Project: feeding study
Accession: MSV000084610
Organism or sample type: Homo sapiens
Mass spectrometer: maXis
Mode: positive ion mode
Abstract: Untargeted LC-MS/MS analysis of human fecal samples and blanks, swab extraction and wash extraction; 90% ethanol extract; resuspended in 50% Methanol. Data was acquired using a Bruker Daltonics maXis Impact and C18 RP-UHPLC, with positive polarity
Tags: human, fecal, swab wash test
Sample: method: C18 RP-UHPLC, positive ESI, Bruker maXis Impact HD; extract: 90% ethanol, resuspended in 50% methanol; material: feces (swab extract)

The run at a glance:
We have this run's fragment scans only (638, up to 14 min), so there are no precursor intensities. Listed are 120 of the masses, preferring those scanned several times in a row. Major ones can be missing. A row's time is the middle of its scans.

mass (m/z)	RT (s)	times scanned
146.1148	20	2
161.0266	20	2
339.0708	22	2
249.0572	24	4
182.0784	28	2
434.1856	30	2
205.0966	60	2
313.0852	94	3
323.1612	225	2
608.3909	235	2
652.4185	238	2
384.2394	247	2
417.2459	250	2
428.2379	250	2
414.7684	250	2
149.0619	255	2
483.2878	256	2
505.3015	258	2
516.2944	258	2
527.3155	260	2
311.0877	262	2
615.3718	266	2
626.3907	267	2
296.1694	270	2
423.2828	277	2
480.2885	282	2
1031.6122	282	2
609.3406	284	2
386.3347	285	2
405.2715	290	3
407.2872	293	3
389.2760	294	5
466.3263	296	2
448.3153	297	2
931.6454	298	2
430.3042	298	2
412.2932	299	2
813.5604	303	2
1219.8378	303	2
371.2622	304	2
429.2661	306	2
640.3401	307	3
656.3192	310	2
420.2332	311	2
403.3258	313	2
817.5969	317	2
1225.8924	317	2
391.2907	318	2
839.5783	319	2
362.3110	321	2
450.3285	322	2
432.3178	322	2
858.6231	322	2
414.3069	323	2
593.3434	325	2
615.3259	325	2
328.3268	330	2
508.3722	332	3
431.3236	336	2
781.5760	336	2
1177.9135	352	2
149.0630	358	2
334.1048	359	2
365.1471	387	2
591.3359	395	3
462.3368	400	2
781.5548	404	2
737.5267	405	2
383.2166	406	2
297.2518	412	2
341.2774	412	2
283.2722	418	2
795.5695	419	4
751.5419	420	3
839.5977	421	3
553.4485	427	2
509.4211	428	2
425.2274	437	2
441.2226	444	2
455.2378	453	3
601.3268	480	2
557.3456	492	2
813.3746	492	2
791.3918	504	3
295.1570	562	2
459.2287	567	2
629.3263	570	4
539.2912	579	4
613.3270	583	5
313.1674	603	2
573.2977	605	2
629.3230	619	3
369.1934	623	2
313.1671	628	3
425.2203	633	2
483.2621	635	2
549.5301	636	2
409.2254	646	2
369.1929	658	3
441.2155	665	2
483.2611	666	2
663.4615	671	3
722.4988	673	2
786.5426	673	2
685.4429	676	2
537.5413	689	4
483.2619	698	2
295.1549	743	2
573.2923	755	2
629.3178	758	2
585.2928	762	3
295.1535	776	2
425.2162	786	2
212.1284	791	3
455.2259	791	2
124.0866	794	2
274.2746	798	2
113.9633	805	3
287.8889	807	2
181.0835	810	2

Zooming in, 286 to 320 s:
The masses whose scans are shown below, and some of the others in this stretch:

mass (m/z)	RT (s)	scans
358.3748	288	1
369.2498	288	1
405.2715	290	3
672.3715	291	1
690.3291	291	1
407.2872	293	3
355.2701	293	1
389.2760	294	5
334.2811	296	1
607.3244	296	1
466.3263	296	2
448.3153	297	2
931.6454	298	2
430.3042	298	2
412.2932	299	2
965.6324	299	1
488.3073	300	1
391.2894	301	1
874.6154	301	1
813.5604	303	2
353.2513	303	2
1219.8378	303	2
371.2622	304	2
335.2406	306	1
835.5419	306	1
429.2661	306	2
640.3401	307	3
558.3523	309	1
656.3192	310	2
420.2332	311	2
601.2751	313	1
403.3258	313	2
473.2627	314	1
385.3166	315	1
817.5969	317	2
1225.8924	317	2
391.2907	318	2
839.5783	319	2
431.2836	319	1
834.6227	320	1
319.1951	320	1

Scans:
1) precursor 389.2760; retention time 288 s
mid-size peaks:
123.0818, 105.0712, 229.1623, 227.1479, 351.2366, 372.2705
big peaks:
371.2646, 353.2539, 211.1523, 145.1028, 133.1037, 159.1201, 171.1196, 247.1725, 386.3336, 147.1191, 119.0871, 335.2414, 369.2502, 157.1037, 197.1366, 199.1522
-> Precursor loses H2O to 371.2646, 2 H2O to 353.2539.

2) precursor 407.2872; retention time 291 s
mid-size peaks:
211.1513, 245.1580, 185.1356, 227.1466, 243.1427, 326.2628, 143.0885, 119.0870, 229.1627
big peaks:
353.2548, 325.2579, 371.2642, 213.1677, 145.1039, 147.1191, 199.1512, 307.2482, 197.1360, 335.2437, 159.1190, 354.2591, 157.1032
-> Precursor loses 2 H2O to 371.2642, 3 H2O to 353.2548.

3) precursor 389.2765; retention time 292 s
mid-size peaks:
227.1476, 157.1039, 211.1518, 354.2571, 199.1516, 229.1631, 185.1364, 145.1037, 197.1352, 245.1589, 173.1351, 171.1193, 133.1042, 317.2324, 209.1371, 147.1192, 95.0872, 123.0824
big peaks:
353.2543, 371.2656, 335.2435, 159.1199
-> Precursor loses H2O to 371.2656, 2 H2O to 353.2543, 3 H2O to 335.2435. Small ions: 95.0872 C7H11+.

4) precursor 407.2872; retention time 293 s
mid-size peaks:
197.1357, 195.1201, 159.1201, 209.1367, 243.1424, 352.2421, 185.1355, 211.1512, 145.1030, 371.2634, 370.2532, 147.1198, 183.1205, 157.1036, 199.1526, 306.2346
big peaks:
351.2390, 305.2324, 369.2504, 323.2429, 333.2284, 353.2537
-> Tentative composition C23H39N2O4+. This spectrum alone may not be enough to confirm it. Some main peaks are unassigned, so the spectrum may be mixed.

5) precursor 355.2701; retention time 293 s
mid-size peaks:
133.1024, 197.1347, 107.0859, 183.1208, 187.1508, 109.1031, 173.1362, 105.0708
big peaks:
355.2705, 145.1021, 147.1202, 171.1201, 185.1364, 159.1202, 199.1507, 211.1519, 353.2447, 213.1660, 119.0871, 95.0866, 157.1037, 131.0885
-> Small ions: 107.0859 C8H11+, 95.0866 C7H11+. Ranked ion formulas (unconfirmed): C21H39O2S+ 0.18.

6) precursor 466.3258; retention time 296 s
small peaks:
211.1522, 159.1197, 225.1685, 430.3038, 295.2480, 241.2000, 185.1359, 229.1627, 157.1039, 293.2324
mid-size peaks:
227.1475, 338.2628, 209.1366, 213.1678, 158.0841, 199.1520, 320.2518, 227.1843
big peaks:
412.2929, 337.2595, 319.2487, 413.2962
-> Tentative composition C23H49NO6P+. This spectrum alone may not be enough to confirm it.

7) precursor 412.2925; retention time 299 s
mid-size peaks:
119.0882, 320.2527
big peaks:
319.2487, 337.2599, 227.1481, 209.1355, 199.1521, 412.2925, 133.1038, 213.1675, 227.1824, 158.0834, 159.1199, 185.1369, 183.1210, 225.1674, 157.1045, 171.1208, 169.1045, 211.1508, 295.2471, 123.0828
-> Precursor loses C2H5NO2 to 337.2599.

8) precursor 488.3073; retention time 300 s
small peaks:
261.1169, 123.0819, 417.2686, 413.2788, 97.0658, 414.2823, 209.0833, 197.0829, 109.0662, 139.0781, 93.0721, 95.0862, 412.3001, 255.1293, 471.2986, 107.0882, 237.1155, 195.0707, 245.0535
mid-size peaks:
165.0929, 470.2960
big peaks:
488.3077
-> Precursor loses H2O to 470.2960, C2H5NO2 to 413.2788. Small ions: 109.0662 C7H9O+, 95.0862 C7H11+.

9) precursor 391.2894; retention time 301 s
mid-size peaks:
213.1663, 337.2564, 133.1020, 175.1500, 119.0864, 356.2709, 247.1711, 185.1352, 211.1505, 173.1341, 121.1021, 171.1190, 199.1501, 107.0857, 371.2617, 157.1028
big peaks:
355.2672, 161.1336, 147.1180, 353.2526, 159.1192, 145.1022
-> Precursor loses 2 H2O to 355.2672, 3 H2O to 337.2564. Small ions: 121.1021 C9H13+. Ranked ion formulas (unconfirmed): C21H43O4S+ 0.26.

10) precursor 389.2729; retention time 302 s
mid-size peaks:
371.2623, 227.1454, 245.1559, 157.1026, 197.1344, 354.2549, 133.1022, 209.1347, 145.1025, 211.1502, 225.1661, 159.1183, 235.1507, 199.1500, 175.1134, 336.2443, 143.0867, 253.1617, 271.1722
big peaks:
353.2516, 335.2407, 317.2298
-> The ion is C24H37O4+.

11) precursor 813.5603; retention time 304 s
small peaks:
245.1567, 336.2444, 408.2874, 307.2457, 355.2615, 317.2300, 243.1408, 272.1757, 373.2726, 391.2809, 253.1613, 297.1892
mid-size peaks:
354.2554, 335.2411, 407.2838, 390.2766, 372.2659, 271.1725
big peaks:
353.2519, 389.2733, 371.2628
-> The ion is C48H77O10+.

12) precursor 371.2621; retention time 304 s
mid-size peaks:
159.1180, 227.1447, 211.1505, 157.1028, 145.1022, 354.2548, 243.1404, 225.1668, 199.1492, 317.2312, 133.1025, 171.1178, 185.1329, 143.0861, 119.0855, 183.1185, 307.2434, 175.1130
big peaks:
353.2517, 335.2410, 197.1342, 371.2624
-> C24H35O3+; most likely C24H38O5 as [M+H-2H2O]+. No structure assigned. (p = 0.76). Likely class: Steroids and steroid derivatives.
Structure candidates for C24H38O5 [M+H-2H2O]+, most likely first: CC(CCC(=O)O)C1CCC2C3C(=CC(O)C12C)C1(C)CCC(O)CC1CC3O, p=0.12; CC(CCC(=O)O)C1CCC2C3C(=O)C(O)C4CC(O)CCC4(C)C3CCC12C, p=0.10; CC(CCC(=O)O)C1CCC2C3C(O)C=C4CC(O)CCC4(C)C3C(O)CC12C, p=0.03; not listed, p=0.75
Fragment ions: 371.2624: C24H35O3+ precursor; 307.2434: C23H31+ (loss of CH2O2 + H2O); 243.1404: C16H19O2+; 227.1447: C16H19O+; 199.1492: C15H19+; 197.1342: C15H17+; 185.1329: C14H17+; 183.1185: C14H15+; 175.1130: C12H15O+; 171.1178: C13H15+; 159.1180: C12H15+; 157.1028: C12H13+; 145.1022: C11H13+; 143.0861: C11H11+; 133.1025: C10H13+; 119.0855: C9H11+

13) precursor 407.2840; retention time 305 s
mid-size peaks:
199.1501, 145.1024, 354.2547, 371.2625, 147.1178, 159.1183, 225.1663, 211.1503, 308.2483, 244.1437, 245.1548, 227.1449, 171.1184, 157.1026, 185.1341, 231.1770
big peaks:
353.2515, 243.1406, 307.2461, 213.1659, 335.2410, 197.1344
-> The ion is C24H39O5+. (p = 0.97). Likely class: Steroids and steroid derivatives. This scan alone may not settle the call.
Fragment ions: 307.2461: C16H35O5+; 245.1548: C16H21O2+; 213.1659: C16H21+; 211.1503: C16H19+; 199.1501: C15H19+; 197.1344: C15H17+; 185.1341: C14H17+; 171.1184: C13H15+; 159.1183: C12H15+; 157.1026: C12H13+; 147.1178: C11H15+; 145.1024: C11H13+

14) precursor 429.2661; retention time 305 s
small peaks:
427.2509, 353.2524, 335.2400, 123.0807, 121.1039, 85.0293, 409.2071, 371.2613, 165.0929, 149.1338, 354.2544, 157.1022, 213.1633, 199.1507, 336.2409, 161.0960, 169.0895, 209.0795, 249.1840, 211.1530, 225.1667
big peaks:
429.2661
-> Comes out with scan 12, and the two masses fit one molecule, C24H38O5, as [M+H-2H2O]+ there and [M+Na]+ here. So this ion is probably C24H38NaO5+.
Fragment ions: 429.2661: C24H38NaO5+ precursor; 371.2613: C24H35O3+; 335.2400: C24H31O+; 161.0960: C11H13O+; 157.1022: C12H13+; 149.1338: C11H17+; 85.0293: C4H5O2+

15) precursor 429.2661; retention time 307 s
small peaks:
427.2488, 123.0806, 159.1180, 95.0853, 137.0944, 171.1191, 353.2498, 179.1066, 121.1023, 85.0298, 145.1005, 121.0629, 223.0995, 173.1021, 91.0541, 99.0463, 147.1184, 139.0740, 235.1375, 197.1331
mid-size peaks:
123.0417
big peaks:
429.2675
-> Appears at about the same time as scan 12, and together they fit one molecule, C24H38O5, as [M+H-2H2O]+ there and [M+Na]+ here. Going by this scan only: Small ions: 121.1023 C9H13+, 85.0298 C4H5O2+.

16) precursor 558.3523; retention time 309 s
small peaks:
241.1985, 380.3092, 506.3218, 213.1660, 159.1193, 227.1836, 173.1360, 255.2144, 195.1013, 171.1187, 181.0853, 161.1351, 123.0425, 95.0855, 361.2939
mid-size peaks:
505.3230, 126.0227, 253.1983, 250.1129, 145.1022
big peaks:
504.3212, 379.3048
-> C29H52NO7S+; most likely C29H51NO7S as [M+H]+. No structure assigned.

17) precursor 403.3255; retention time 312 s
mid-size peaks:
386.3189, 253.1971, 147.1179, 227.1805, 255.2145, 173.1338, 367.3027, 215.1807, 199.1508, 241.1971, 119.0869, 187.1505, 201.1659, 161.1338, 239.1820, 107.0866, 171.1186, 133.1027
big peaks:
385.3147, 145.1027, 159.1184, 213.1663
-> Precursor loses H2O to 385.3147, 2 H2O to 367.3027. Small ions: 107.0866 C8H11+. Ranked ion formulas (unconfirmed): C23H47O3S+ 0.28.

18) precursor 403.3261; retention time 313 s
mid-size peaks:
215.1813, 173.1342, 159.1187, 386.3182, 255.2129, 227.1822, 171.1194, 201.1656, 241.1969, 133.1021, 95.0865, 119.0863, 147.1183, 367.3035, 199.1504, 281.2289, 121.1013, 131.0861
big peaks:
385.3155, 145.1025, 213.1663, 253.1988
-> Precursor loses H2O to 385.3155, 2 H2O to 367.3035. Small ions: 131.0861 C10H11+, 95.0865 C7H11+. Ranked ion formulas (unconfirmed): C23H47O3S+ 0.20.

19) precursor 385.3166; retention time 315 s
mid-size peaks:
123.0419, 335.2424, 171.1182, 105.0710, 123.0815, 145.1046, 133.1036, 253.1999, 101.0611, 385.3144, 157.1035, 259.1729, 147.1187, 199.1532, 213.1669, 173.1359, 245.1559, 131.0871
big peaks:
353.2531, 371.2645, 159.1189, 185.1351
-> Small ions: 101.0611 C5H9O2+.

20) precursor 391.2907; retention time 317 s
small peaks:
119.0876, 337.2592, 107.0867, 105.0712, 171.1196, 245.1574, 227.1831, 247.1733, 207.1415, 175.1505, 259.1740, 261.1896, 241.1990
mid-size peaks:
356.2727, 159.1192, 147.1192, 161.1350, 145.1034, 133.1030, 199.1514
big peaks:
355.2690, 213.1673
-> Precursor loses 2 H2O to 355.2690. Small ions: 107.0867 C8H11+.

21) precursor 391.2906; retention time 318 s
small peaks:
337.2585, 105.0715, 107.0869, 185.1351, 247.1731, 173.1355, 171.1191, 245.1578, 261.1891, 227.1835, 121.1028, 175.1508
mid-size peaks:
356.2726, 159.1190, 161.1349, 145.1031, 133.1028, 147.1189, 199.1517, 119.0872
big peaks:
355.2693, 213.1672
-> Precursor loses 2 H2O to 355.2693. Small ions: 121.1028 C9H13+, 107.0869 C8H11+. Ranked ion formulas (unconfirmed): C21H43O4S+ 0.09.

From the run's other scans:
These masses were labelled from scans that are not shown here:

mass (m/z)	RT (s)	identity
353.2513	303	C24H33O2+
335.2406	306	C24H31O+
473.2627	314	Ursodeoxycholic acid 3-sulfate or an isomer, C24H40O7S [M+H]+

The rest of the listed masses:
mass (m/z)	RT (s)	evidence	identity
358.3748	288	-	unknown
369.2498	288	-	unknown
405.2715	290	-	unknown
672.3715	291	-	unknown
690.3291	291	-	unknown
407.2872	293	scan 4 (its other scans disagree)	tentatively C23H39N2O4+ (the spectrum may be mixed)
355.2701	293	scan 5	unknown
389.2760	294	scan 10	probably C24H37O4+
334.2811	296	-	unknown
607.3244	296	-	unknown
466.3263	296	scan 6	tentatively C23H49NO6P+
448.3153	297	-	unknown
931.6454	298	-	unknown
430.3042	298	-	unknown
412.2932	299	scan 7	unknown
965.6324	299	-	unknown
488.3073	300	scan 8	unknown
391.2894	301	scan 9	unknown
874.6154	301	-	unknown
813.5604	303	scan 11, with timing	probably [2M+H]+ of the molecule that gives 371.2622 (C24H38O5)
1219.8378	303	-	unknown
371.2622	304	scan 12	probably C24H38O5 [M+H-2H2O]+
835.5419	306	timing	probably [2M+Na]+ of the molecule that gives 371.2622 (C24H38O5)
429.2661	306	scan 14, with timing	probably [M+Na]+ of the molecule that gives 371.2622 (C24H38O5)
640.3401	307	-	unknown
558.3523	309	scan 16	probably C29H51NO7S [M+H]+
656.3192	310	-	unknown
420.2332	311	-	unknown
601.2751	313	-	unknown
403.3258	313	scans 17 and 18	unknown
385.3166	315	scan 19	unknown
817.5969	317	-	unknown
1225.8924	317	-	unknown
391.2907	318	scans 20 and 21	unknown
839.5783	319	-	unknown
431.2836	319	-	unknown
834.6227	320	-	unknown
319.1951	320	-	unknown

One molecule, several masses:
- At 304 s, 4 masses probably come from one molecule, C24H38O5: 371.2622 [M+H-2H2O]+, 429.2661 [M+Na]+, 813.5604 [2M+H]+ and 835.5419 [2M+Na]+.